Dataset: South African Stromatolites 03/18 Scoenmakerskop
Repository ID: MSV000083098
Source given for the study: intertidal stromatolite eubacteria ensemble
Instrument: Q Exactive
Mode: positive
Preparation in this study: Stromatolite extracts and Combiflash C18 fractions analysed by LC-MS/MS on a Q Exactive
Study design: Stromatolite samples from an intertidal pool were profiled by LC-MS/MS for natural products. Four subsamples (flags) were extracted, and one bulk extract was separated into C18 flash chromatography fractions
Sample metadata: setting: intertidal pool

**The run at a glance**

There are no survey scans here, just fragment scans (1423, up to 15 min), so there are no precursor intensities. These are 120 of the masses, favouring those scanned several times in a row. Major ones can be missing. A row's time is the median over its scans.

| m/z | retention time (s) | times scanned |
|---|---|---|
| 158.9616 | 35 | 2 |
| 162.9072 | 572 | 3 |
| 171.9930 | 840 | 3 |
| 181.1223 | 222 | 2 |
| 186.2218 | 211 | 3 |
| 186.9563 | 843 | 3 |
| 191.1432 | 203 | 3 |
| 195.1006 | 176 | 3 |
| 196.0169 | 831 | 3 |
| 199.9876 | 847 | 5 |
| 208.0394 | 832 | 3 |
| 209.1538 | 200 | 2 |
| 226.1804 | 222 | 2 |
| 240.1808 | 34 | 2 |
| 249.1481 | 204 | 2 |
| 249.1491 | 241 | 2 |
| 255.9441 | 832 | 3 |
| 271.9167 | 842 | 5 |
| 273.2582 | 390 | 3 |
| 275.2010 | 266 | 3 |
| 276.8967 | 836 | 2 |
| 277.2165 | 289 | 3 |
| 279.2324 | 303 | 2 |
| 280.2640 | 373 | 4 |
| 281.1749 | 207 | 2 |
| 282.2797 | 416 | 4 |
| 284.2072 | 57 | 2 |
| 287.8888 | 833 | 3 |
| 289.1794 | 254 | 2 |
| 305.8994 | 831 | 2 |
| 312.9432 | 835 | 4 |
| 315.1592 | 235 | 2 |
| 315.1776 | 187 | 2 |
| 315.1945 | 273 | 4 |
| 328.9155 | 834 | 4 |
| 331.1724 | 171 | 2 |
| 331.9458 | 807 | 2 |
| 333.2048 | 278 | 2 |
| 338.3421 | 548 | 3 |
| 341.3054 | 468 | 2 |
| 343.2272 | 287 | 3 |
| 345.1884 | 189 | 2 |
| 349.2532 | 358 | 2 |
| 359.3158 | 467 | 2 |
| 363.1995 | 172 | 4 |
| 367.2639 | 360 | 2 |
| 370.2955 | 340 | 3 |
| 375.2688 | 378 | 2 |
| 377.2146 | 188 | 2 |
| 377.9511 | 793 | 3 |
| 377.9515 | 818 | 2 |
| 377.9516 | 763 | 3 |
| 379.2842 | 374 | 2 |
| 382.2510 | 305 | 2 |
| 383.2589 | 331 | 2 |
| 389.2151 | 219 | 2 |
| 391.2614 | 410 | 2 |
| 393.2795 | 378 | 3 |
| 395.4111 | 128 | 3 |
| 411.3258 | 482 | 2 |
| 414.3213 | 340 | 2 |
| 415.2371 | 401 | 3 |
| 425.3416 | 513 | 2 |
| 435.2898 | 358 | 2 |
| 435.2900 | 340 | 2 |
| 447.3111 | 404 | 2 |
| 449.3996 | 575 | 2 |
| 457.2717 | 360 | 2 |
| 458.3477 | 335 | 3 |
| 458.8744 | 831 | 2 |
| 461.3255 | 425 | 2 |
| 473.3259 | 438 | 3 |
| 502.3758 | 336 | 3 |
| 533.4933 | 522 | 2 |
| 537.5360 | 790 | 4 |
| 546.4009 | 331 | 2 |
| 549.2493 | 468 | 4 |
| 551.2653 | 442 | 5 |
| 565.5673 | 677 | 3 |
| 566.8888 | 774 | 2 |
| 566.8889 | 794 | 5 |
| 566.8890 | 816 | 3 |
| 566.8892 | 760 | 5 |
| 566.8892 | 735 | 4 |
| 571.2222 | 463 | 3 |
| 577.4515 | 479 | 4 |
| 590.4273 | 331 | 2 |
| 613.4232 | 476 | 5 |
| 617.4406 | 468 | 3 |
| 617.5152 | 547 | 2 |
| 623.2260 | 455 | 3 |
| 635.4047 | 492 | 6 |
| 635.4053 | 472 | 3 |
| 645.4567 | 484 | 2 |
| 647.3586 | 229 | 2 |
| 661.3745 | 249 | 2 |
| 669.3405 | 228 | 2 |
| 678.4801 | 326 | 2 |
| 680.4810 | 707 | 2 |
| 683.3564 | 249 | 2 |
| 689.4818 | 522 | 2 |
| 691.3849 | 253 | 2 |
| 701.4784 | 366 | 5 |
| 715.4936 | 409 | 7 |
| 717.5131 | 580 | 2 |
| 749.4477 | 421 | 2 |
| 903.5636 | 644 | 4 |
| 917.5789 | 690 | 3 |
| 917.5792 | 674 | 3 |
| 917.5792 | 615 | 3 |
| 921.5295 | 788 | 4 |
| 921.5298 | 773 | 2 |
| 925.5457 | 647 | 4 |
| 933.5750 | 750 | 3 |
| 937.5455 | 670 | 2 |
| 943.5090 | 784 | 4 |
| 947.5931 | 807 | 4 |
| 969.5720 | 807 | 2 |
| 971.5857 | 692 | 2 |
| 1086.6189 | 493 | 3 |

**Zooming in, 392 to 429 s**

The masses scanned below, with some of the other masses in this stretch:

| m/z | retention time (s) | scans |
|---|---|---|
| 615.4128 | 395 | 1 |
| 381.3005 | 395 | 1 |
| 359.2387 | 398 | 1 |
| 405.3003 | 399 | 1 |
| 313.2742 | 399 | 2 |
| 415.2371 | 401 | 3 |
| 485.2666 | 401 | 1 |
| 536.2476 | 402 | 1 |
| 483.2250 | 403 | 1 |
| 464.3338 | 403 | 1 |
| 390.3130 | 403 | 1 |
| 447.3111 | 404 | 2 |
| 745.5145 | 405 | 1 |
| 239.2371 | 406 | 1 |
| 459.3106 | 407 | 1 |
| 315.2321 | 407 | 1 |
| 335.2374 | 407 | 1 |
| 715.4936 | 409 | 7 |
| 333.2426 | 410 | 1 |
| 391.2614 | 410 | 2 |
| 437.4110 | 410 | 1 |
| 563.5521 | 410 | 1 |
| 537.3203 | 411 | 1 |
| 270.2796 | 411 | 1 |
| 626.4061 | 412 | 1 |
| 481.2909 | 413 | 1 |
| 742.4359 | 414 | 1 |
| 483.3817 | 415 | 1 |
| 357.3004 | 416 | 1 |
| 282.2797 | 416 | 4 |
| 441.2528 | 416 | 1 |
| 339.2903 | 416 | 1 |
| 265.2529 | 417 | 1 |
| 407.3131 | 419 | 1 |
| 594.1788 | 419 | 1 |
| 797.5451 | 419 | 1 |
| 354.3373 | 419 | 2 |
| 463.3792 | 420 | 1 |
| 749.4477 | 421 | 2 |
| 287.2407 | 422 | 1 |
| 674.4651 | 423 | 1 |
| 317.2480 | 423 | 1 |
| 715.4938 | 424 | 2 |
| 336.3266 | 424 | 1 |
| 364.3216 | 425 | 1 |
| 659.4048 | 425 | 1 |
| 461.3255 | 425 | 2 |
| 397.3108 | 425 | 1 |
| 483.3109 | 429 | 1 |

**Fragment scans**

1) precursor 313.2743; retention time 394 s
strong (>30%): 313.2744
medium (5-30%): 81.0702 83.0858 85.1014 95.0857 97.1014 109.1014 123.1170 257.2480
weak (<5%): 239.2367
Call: Ion formula C19H37O3+; adduct and structure open. Class: Glycerolipids.
Annotated peaks: m/z 81.0702 C6H9+ | m/z 83.0858 C6H11+ | m/z 85.1014 C6H13+ | m/z 95.0857 C7H11+ | m/z 97.1014 C7H13+ | m/z 109.1014 C8H13+ | m/z 123.1170 C9H15+ | m/z 239.2367 C16H31O+ (loss of C3H6O2) | m/z 257.2480 C16H33O2+ (loss of C3H4O) | m/z 313.2744 C19H37O3+ (precursor)

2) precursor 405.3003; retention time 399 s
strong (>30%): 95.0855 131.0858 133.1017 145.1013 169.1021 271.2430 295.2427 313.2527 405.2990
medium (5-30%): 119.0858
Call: Ion formula C25H41O4+; adduct and structure open.
Annotated peaks: m/z 95.0855 C7H11+ | m/z 119.0858 C9H11+ | m/z 131.0858 C10H11+ | m/z 133.1017 C10H13+ | m/z 145.1013 C11H13+ | m/z 169.1021 C13H13+ | m/z 271.2430 C20H31+ | m/z 295.2427 C22H31+ | m/z 313.2527 C22H33O+ (loss of C3H8O3) | m/z 405.2990 C25H41O4+ (precursor)

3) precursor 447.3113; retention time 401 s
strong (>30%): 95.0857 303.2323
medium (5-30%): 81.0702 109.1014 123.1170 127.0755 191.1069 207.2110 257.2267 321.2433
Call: Ion formula C27H43O5+; adduct and structure open.
Annotated peaks: m/z 81.0702 C6H9+ | m/z 95.0857 C7H11+ | m/z 109.1014 C8H13+ | m/z 123.1170 C9H15+ | m/z 127.0755 C7H11O2+ | m/z 191.1069 C12H15O2+ | m/z 207.2110 C15H27+ | m/z 257.2267 C19H29+ | m/z 303.2323 C20H31O2+ | m/z 321.2433 C20H33O3+

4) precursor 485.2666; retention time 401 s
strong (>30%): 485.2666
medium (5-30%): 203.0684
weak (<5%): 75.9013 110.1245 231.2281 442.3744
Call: Ion formula C27H42KO5+; adduct and structure open. This ion alone may not settle the call.
Annotated peaks: m/z 203.0684 C7H16KO4+ | m/z 485.2666 C27H42KO5+ (precursor)

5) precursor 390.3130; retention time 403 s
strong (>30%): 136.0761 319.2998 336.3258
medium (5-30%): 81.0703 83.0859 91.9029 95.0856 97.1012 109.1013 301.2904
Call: Small ions: 136.0761 C8H10NO+, 109.1013 C8H13+, 97.1012 C7H13+, 95.0856 C7H11+, 83.0859 C6H11+, 81.0703 C6H9+. Possible markers: 136.0761 (tyrosine immonium).

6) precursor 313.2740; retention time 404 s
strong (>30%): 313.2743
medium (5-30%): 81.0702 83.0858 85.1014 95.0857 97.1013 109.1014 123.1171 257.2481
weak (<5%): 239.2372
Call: Ion formula C19H37O3+; adduct and structure open. Class: Glycerolipids.
Annotated peaks: m/z 81.0702 C6H9+ | m/z 83.0858 C6H11+ | m/z 85.1014 C6H13+ | m/z 95.0857 C7H11+ | m/z 97.1013 C7H13+ | m/z 109.1014 C8H13+ | m/z 123.1171 C9H15+ | m/z 239.2372 C16H31O+ (loss of C3H6O2) | m/z 257.2481 C16H33O2+ (loss of C3H4O) | m/z 313.2743 C19H37O3+ (precursor)

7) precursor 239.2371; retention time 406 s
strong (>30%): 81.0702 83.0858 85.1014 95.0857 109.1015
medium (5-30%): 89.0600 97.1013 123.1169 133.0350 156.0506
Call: Ion formula C16H31O+; adduct and structure open. Class: Fatty Acyls.
Annotated peaks: m/z 81.0702 C6H9+ | m/z 83.0858 C6H11+ | m/z 85.1014 C6H13+ | m/z 95.0857 C7H11+ | m/z 97.1013 C7H13+ | m/z 109.1015 C8H13+ | m/z 123.1169 C9H15+

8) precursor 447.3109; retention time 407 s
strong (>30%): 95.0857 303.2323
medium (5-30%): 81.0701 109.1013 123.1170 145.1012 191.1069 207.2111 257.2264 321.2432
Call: Ion formula C27H43O5+; adduct and structure open.
Annotated peaks: m/z 81.0701 C6H9+ | m/z 95.0857 C7H11+ | m/z 109.1013 C8H13+ | m/z 123.1170 C9H15+ | m/z 145.1012 C11H13+ | m/z 191.1069 C12H15O2+ | m/z 207.2111 C15H27+ | m/z 257.2264 C19H29+ | m/z 303.2323 C20H31O2+ | m/z 321.2432 C20H33O3+

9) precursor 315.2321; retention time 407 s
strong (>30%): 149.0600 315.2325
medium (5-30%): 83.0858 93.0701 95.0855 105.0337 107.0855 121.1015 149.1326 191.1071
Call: Ion formula C21H31O2+; adduct and structure open.
Annotated peaks: m/z 83.0858 C6H11+ | m/z 93.0701 C7H9+ | m/z 95.0855 C7H11+ | m/z 105.0337 C7H5O+ | m/z 107.0855 C8H11+ | m/z 121.1015 C9H13+ | m/z 149.0600 C9H9O2+ | m/z 149.1326 C11H17+ | m/z 191.1071 C12H15O2+ | m/z 315.2325 C21H31O2+ (precursor)

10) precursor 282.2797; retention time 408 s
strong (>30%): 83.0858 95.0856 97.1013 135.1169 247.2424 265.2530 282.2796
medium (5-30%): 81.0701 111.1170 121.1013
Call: Ion formula C18H36NO+; adduct and structure open. Class: Fatty Acyls.
Annotated peaks: m/z 81.0701 C6H9+ | m/z 83.0858 C6H11+ | m/z 95.0856 C7H11+ | m/z 97.1013 C7H13+ | m/z 111.1170 C8H15+ | m/z 121.1013 C9H13+ | m/z 135.1169 C10H15+ | m/z 247.2424 C18H31+ (loss of H2O + NH3) | m/z 265.2530 C18H33O+ (loss of NH3) | m/z 282.2796 C18H36NO+ (precursor)

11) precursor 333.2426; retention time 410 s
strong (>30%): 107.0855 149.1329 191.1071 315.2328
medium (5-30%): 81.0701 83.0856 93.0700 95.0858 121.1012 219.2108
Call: Ion formula C21H33O3+; adduct and structure open.
Structure candidates for C21H32O3 [M+H]+, most likely first: 0.32 Demethylincisterol A3, CC(C)C(C)C=CC(C)C1CCC2C3=CC(=O)OC3(O)CCC21C | 0.05 Fusariumin C, CCC(C)C(C)C=CC(C)C1CCC2=C(C(=O)O)C(=O)CCC21C | 0.63 not listed
Annotated peaks: m/z 81.0701 C6H9+ | m/z 83.0856 C6H11+ | m/z 93.0700 C7H9+ | m/z 95.0858 C7H11+ | m/z 107.0855 C8H11+ | m/z 121.1012 C9H13+ | m/z 149.1329 C11H17+ | m/z 191.1071 C12H15O2+ | m/z 219.2108 C16H27+ | m/z 315.2328 C21H31O2+ (loss of H2O)

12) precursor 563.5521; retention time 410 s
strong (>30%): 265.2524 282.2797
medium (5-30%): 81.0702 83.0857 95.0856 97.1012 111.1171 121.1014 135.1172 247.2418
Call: Ion formula C36H71N2O2+; adduct and structure open.
Annotated peaks: m/z 81.0702 C6H9+ | m/z 83.0857 C6H11+ | m/z 95.0856 C7H11+ | m/z 97.1012 C7H13+ | m/z 111.1171 C8H15+ | m/z 121.1014 C9H13+ | m/z 135.1172 C10H15+ | m/z 247.2418 C18H31+ | m/z 265.2524 C18H33O+ | m/z 282.2797 C18H36NO+

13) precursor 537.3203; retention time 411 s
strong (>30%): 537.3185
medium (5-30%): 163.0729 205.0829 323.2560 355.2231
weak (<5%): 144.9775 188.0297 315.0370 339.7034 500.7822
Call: Best ion formula, uncertain: C31H46NaO6+.
Annotated peaks: m/z 144.9775 C4HO6+ | m/z 163.0729 C8H12NaO2+ | m/z 205.0829 C10H14NaO3+ | m/z 323.2560 C18H36NaO3+ | m/z 537.3185 C31H46NaO6+ (precursor)

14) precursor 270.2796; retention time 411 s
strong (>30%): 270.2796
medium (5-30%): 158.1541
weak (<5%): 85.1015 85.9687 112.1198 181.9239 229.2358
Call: Ion formula C17H36NO+; adduct and structure open.
Annotated peaks: m/z 85.1015 C6H13+ | m/z 158.1541 C9H20NO+ | m/z 270.2796 C17H36NO+ (precursor)

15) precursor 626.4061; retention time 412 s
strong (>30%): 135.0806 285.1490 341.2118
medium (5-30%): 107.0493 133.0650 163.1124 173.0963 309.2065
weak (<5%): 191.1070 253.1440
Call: Likely formula C37H52O7 ([M+NH4]+, ion C37H56NO7+). Class: Benzene and substituted derivatives.
Annotated peaks: m/z 107.0493 C7H7O+ | m/z 133.0650 C9H9O+ | m/z 135.0806 C9H11O+ | m/z 163.1124 C11H15O+ | m/z 173.0963 C12H13O+ | m/z 191.1070 C12H15O2+ | m/z 253.1440 C14H21O4+ | m/z 285.1490 C18H21O3+ | m/z 309.2065 C18H29O4+ | m/z 341.2118 C22H29O3+

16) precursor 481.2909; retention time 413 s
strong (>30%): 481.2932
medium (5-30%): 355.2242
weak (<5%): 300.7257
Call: Best ion formula, uncertain: C28H42NaO5+. This ion alone may not settle the call.
Annotated peaks: m/z 355.2242 C21H32NaO3+ | m/z 481.2932 C28H42NaO5+ (precursor)

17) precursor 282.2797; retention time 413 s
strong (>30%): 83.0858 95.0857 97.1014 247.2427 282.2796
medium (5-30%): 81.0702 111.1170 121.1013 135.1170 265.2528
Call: Ion formula C18H36NO+; adduct and structure open. Class: Fatty Acyls.
Annotated peaks: m/z 81.0702 C6H9+ | m/z 83.0858 C6H11+ | m/z 95.0857 C7H11+ | m/z 97.1014 C7H13+ | m/z 111.1170 C8H15+ | m/z 121.1013 C9H13+ | m/z 135.1170 C10H15+ | m/z 247.2427 C18H31+ (loss of H2O + NH3) | m/z 265.2528 C18H33O+ (loss of NH3) | m/z 282.2796 C18H36NO+ (precursor)

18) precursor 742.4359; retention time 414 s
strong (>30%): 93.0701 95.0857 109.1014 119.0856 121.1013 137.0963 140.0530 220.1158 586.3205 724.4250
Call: Precursor loses H2O to 724.4250. Tentative formulas, best first: C42H64NO8S+, score 0.68. Top candidate: [M+H]+ of C42H63NO8S. If C42H64NO8S+: fragments: 724.4250 C42H62NO7S+, 586.3205 C33H48NO6S+, 220.1158 C13H18NS+, 140.0530 C7H10NS+, 137.0963 C9H13O+, 121.1013 C9H13+, 119.0856 C9H11+, 109.1014 C8H13+, 95.0857 C7H11+, 93.0701 C7H9+.

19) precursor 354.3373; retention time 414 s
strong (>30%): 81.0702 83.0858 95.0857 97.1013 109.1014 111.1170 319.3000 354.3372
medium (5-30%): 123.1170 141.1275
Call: Ion formula C22H44NO2+; adduct and structure open.
Annotated peaks: m/z 81.0702 C6H9+ | m/z 83.0858 C6H11+ | m/z 95.0857 C7H11+ | m/z 97.1013 C7H13+ | m/z 109.1014 C8H13+ | m/z 111.1170 C8H15+ | m/z 123.1170 C9H15+ | m/z 141.1275 C9H17O+ | m/z 319.3000 C22H39O+ (loss of H2O + NH3) | m/z 354.3372 C22H44NO2+ (precursor)

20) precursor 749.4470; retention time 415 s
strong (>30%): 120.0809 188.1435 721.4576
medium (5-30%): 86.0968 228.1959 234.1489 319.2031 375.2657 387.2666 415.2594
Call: Small ions: 120.0809 C8H10N+, 86.0968 C5H12N+. Possible markers: 120.0809 (phenylalanine immonium).

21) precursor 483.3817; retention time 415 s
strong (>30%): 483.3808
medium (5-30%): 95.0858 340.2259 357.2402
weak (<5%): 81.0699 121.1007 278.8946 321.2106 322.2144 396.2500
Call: Best ion formula, uncertain: C30H52NaO3+.
Annotated peaks: m/z 81.0699 C6H9+ | m/z 95.0858 C7H11+ | m/z 121.1007 C9H13+ | m/z 357.2402 C21H34NaO3+ | m/z 483.3808 C30H52NaO3+ (precursor)

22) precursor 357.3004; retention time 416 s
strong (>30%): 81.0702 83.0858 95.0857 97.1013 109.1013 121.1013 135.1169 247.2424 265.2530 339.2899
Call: [M+H]+ of MG 18:1, C21H40O4; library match, given at the level the spectrum supports. The chain is known only by its carbons and double bonds. Class: monoacylglycerol.
Annotated peaks: m/z 81.0702 C6H9+ | m/z 83.0858 C6H11+ | m/z 95.0857 C7H11+ | m/z 97.1013 C7H13+ | m/z 109.1013 C8H13+ | m/z 121.1013 C9H13+ | m/z 135.1169 C10H15+ | m/z 247.2424 C18H31+ | m/z 265.2530 C18H33O+ (loss of C3H8O3) | m/z 339.2899 C21H39O3+ (loss of H2O)

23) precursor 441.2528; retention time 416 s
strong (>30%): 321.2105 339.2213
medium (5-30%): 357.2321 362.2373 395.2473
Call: Precursor loses CH2O2 to 395.2473. Tentative formulas, best first: C21H37N4O4S+, score 0.19.

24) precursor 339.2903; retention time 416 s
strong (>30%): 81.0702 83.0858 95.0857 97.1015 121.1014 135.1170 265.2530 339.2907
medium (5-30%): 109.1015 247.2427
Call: Comes out with scan 22, and together they fit one molecule, C21H40O4, as [M+H]+ there and [M+H-H2O]+ here. That would make the ion C21H39O3+.
Annotated peaks: m/z 81.0702 C6H9+ | m/z 83.0858 C6H11+ | m/z 95.0857 C7H11+ | m/z 97.1015 C7H13+ | m/z 109.1015 C8H13+ | m/z 121.1014 C9H13+ | m/z 135.1170 C10H15+ | m/z 247.2427 C18H31+ (loss of C3H8O3) | m/z 265.2530 C18H33O+ (loss of C3H6O2) | m/z 339.2907 C21H39O3+ (precursor)

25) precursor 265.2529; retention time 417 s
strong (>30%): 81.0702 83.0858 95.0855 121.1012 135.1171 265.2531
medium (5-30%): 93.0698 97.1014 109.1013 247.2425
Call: Ion formula C18H33O+; adduct and structure open. Class: Fatty Acyls.
Annotated peaks: m/z 81.0702 C6H9+ | m/z 83.0858 C6H11+ | m/z 93.0698 C7H9+ | m/z 95.0855 C7H11+ | m/z 97.1014 C7H13+ | m/z 109.1013 C8H13+ | m/z 121.1012 C9H13+ | m/z 135.1171 C10H15+ | m/z 247.2425 C18H31+ (loss of H2O) | m/z 265.2531 C18H33O+ (precursor)

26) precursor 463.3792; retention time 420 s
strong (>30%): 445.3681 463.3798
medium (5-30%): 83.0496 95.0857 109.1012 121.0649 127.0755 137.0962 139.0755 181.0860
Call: Ion formula C29H51O4+; adduct and structure open.
Annotated peaks: m/z 83.0496 C5H7O+ | m/z 95.0857 C7H11+ | m/z 109.1012 C8H13+ | m/z 121.0649 C8H9O+ | m/z 127.0755 C7H11O2+ | m/z 137.0962 C9H13O+ | m/z 139.0755 C8H11O2+ | m/z 181.0860 C10H13O3+ | m/z 445.3681 C29H49O3+ (loss of H2O) | m/z 463.3798 C29H51O4+ (precursor)

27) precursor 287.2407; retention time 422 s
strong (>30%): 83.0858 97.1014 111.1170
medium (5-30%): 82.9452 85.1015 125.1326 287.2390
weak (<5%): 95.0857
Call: Likely formula C17H34OS ([M+H]+, ion C17H35OS+).
Annotated peaks: m/z 83.0858 C6H11+ | m/z 85.1015 C6H13+ | m/z 95.0857 C7H11+ | m/z 97.1014 C7H13+ | m/z 111.1170 C8H15+ | m/z 125.1326 C9H17+ | m/z 287.2390 C17H35OS+ (precursor)

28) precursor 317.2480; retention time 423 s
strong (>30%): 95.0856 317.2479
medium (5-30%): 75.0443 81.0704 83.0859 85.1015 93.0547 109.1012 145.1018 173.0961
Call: Best ion formula, uncertain: C21H33O2+.
Annotated peaks: m/z 75.0443 C3H7O2+ | m/z 81.0704 C6H9+ | m/z 83.0859 C6H11+ | m/z 85.1015 C6H13+ | m/z 95.0856 C7H11+ | m/z 109.1012 C8H13+ | m/z 145.1018 C11H13+ | m/z 173.0961 C12H13O+ | m/z 317.2479 C21H33O2+ (precursor)

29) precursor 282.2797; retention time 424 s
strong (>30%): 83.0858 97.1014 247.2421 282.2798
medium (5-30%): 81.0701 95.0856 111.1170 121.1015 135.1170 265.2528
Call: [M+H]+ of FA 18:1 amide, C18H35NO; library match, given at the level the spectrum supports.
Annotated peaks: m/z 81.0701 C6H9+ | m/z 83.0858 C6H11+ | m/z 95.0856 C7H11+ | m/z 97.1014 C7H13+ | m/z 111.1170 C8H15+ | m/z 121.1015 C9H13+ | m/z 135.1170 C10H15+ | m/z 247.2421 C18H31+ (loss of H2O + NH3) | m/z 265.2528 C18H33O+ (loss of NH3) | m/z 282.2798 C18H36NO+ (precursor)

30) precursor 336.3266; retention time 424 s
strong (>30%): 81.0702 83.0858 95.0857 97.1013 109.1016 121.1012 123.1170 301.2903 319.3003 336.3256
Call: Ion formula C22H42NO+; adduct and structure open.
Annotated peaks: m/z 81.0702 C6H9+ | m/z 83.0858 C6H11+ | m/z 95.0857 C7H11+ | m/z 97.1013 C7H13+ | m/z 109.1016 C8H13+ | m/z 121.1012 C9H13+ | m/z 123.1170 C9H15+ | m/z 301.2903 C22H37+ (loss of H2O + NH3) | m/z 319.3003 C22H39O+ (loss of NH3) | m/z 336.3256 C22H42NO+ (precursor)

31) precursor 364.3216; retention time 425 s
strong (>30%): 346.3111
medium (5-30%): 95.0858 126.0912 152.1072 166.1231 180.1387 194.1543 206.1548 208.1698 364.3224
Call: Ion formula C23H42NO2+; adduct and structure open.
Annotated peaks: m/z 95.0858 C7H11+ | m/z 126.0912 C7H12NO+ | m/z 152.1072 C9H14NO+ | m/z 166.1231 C10H16NO+ | m/z 180.1387 C11H18NO+ | m/z 194.1543 C12H20NO+ | m/z 206.1548 C13H20NO+ | m/z 208.1698 C13H22NO+ | m/z 346.3111 C23H40NO+ (loss of H2O) | m/z 364.3224 C23H42NO2+ (precursor)

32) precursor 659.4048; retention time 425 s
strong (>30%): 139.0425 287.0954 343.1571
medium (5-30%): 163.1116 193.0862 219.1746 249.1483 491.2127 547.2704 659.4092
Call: No annotation.

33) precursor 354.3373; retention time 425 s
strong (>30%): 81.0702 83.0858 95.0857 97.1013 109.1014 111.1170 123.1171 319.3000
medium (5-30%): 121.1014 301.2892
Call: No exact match. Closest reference: a known compound, NCCCCCCCCCCCCCCCC(=O)C1CCCCC1 ([M+H]+ 338.3417), shifted by +15.9949 (+O). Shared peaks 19, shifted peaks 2. Ion C22H44NO2+, neutral C22H43NO2. Treat the relationship as a lead only.
Annotated peaks: m/z 81.0702 C6H9+ | m/z 83.0858 C6H11+ | m/z 95.0857 C7H11+ | m/z 97.1013 C7H13+ | m/z 109.1014 C8H13+ | m/z 111.1170 C8H15+ | m/z 121.1014 C9H13+ | m/z 123.1171 C9H15+ | m/z 319.3000 C22H39O+ (loss of H2O + NH3)

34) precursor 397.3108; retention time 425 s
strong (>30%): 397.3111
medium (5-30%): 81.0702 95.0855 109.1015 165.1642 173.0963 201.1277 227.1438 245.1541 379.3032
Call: Ion formula C27H41O2+; adduct and structure open.
Structure candidates, most likely first: 0.11 CC(C)=CCCC(C)C1CCC2C1(C)CCC1C23C=CC2(CC(O)CCC12C)OO3 as [M+H-H2O]+ | 0.04 CC(C)=CCCC(C)C1CCC2C3=CC(=O)C4CC(=O)CCC4(C)C3CCC21C as [M+H]+ (in silico) | 0.85 not listed
Annotated peaks: m/z 81.0702 C6H9+ | m/z 95.0855 C7H11+ | m/z 109.1015 C8H13+ | m/z 165.1642 C12H21+ | m/z 173.0963 C12H13O+ | m/z 201.1277 C14H17O+ | m/z 227.1438 C16H19O+ | m/z 245.1541 C16H21O2+ | m/z 397.3111 C27H41O2+ (precursor)

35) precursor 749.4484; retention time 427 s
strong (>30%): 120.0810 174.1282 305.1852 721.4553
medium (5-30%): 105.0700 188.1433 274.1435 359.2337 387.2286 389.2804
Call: Likely formula C42H60N4O8 ([M+H]+, ion C42H61N4O8+). Class: Peptidomimetics.
Annotated peaks: m/z 105.0700 C8H9+ | m/z 120.0810 C8H10N+ | m/z 174.1282 C12H16N+ | m/z 188.1433 C13H18N+ | m/z 274.1435 C16H20NO3+ | m/z 359.2337 C21H31N2O3+ | m/z 387.2286 C22H31N2O4+ | m/z 389.2804 C23H37N2O3+ | m/z 721.4553 C41H61N4O7+ (loss of CO)

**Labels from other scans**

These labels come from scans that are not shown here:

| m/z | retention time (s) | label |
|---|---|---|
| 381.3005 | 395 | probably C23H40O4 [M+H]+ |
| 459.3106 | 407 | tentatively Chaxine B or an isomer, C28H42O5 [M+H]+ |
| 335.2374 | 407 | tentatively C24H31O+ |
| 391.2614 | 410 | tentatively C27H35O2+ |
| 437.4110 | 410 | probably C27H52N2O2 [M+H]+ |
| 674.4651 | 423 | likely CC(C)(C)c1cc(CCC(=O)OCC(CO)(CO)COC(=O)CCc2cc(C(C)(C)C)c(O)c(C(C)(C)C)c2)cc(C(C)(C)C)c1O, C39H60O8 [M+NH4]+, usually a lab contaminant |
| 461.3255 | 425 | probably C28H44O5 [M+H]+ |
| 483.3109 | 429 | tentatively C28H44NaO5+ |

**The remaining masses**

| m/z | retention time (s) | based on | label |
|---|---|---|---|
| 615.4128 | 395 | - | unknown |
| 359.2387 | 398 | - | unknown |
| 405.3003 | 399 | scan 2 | C25H41O4+ |
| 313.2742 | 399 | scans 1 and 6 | C19H37O3+ |
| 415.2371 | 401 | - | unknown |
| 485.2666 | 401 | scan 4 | probably C27H42KO5+ |
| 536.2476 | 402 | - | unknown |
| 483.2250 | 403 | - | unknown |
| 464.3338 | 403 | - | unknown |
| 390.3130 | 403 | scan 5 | unknown |
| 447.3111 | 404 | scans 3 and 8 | C27H43O5+ |
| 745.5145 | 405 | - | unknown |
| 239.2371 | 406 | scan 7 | C16H31O+ |
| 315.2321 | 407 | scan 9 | C21H31O2+ |
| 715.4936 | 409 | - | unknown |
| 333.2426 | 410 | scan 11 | C21H33O3+ |
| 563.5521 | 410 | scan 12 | C36H71N2O2+ |
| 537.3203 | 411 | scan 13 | tentatively C31H46NaO6+ |
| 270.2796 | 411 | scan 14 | C17H36NO+ |
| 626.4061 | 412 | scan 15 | probably C37H52O7 [M+NH4]+ |
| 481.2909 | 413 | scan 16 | tentatively C28H42NaO5+ |
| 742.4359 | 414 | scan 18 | unknown |
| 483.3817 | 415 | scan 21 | tentatively C30H52NaO3+ |
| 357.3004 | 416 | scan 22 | putatively MG 18:1, C21H40O4 [M+H]+ |
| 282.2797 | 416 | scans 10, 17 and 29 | putatively FA 18:1 amide, C18H35NO [M+H]+, usually a lab contaminant |
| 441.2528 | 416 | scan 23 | unknown |
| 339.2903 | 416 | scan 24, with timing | probably [M+H-H2O]+ of the molecule that gives 357.3004 (putatively MG 18:1) |
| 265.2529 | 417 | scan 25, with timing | probably [M+H-NH3]+ of the molecule that gives 282.2797 (putatively FA 18:1 amide), usually a lab contaminant |
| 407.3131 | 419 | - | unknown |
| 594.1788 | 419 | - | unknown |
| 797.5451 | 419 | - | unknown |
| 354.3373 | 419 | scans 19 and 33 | probably C22H43NO2 [M+H]+ |
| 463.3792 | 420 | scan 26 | C29H51O4+ |
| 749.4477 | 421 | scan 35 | probably C42H60N4O8 [M+H]+ |
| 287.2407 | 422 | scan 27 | probably C17H34OS [M+H]+ |
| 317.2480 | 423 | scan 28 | tentatively C21H33O2+ |
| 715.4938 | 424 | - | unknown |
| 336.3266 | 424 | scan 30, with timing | probably [M+H-H2O]+ of the molecule that gives 354.3373 (C22H43NO2) |
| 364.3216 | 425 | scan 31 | C23H42NO2+ |
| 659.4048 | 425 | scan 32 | unknown |
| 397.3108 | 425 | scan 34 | C27H41O2+ |

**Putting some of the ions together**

- At 416 s, 2 masses probably come from one molecule, putatively MG 18:1 (C21H40O4): 357.3004 [M+H]+ and 339.2903 [M+H-H2O]+.
- At 416 s, 2 masses probably come from one molecule, putatively FA 18:1 amide (C18H35NO), usually a lab contaminant: 282.2797 [M+H]+ and 265.2529 [M+H-NH3]+.
- At 419 s, 2 masses probably come from one molecule, C22H43NO2: 354.3373 [M+H]+ and 336.3266 [M+H-H2O]+.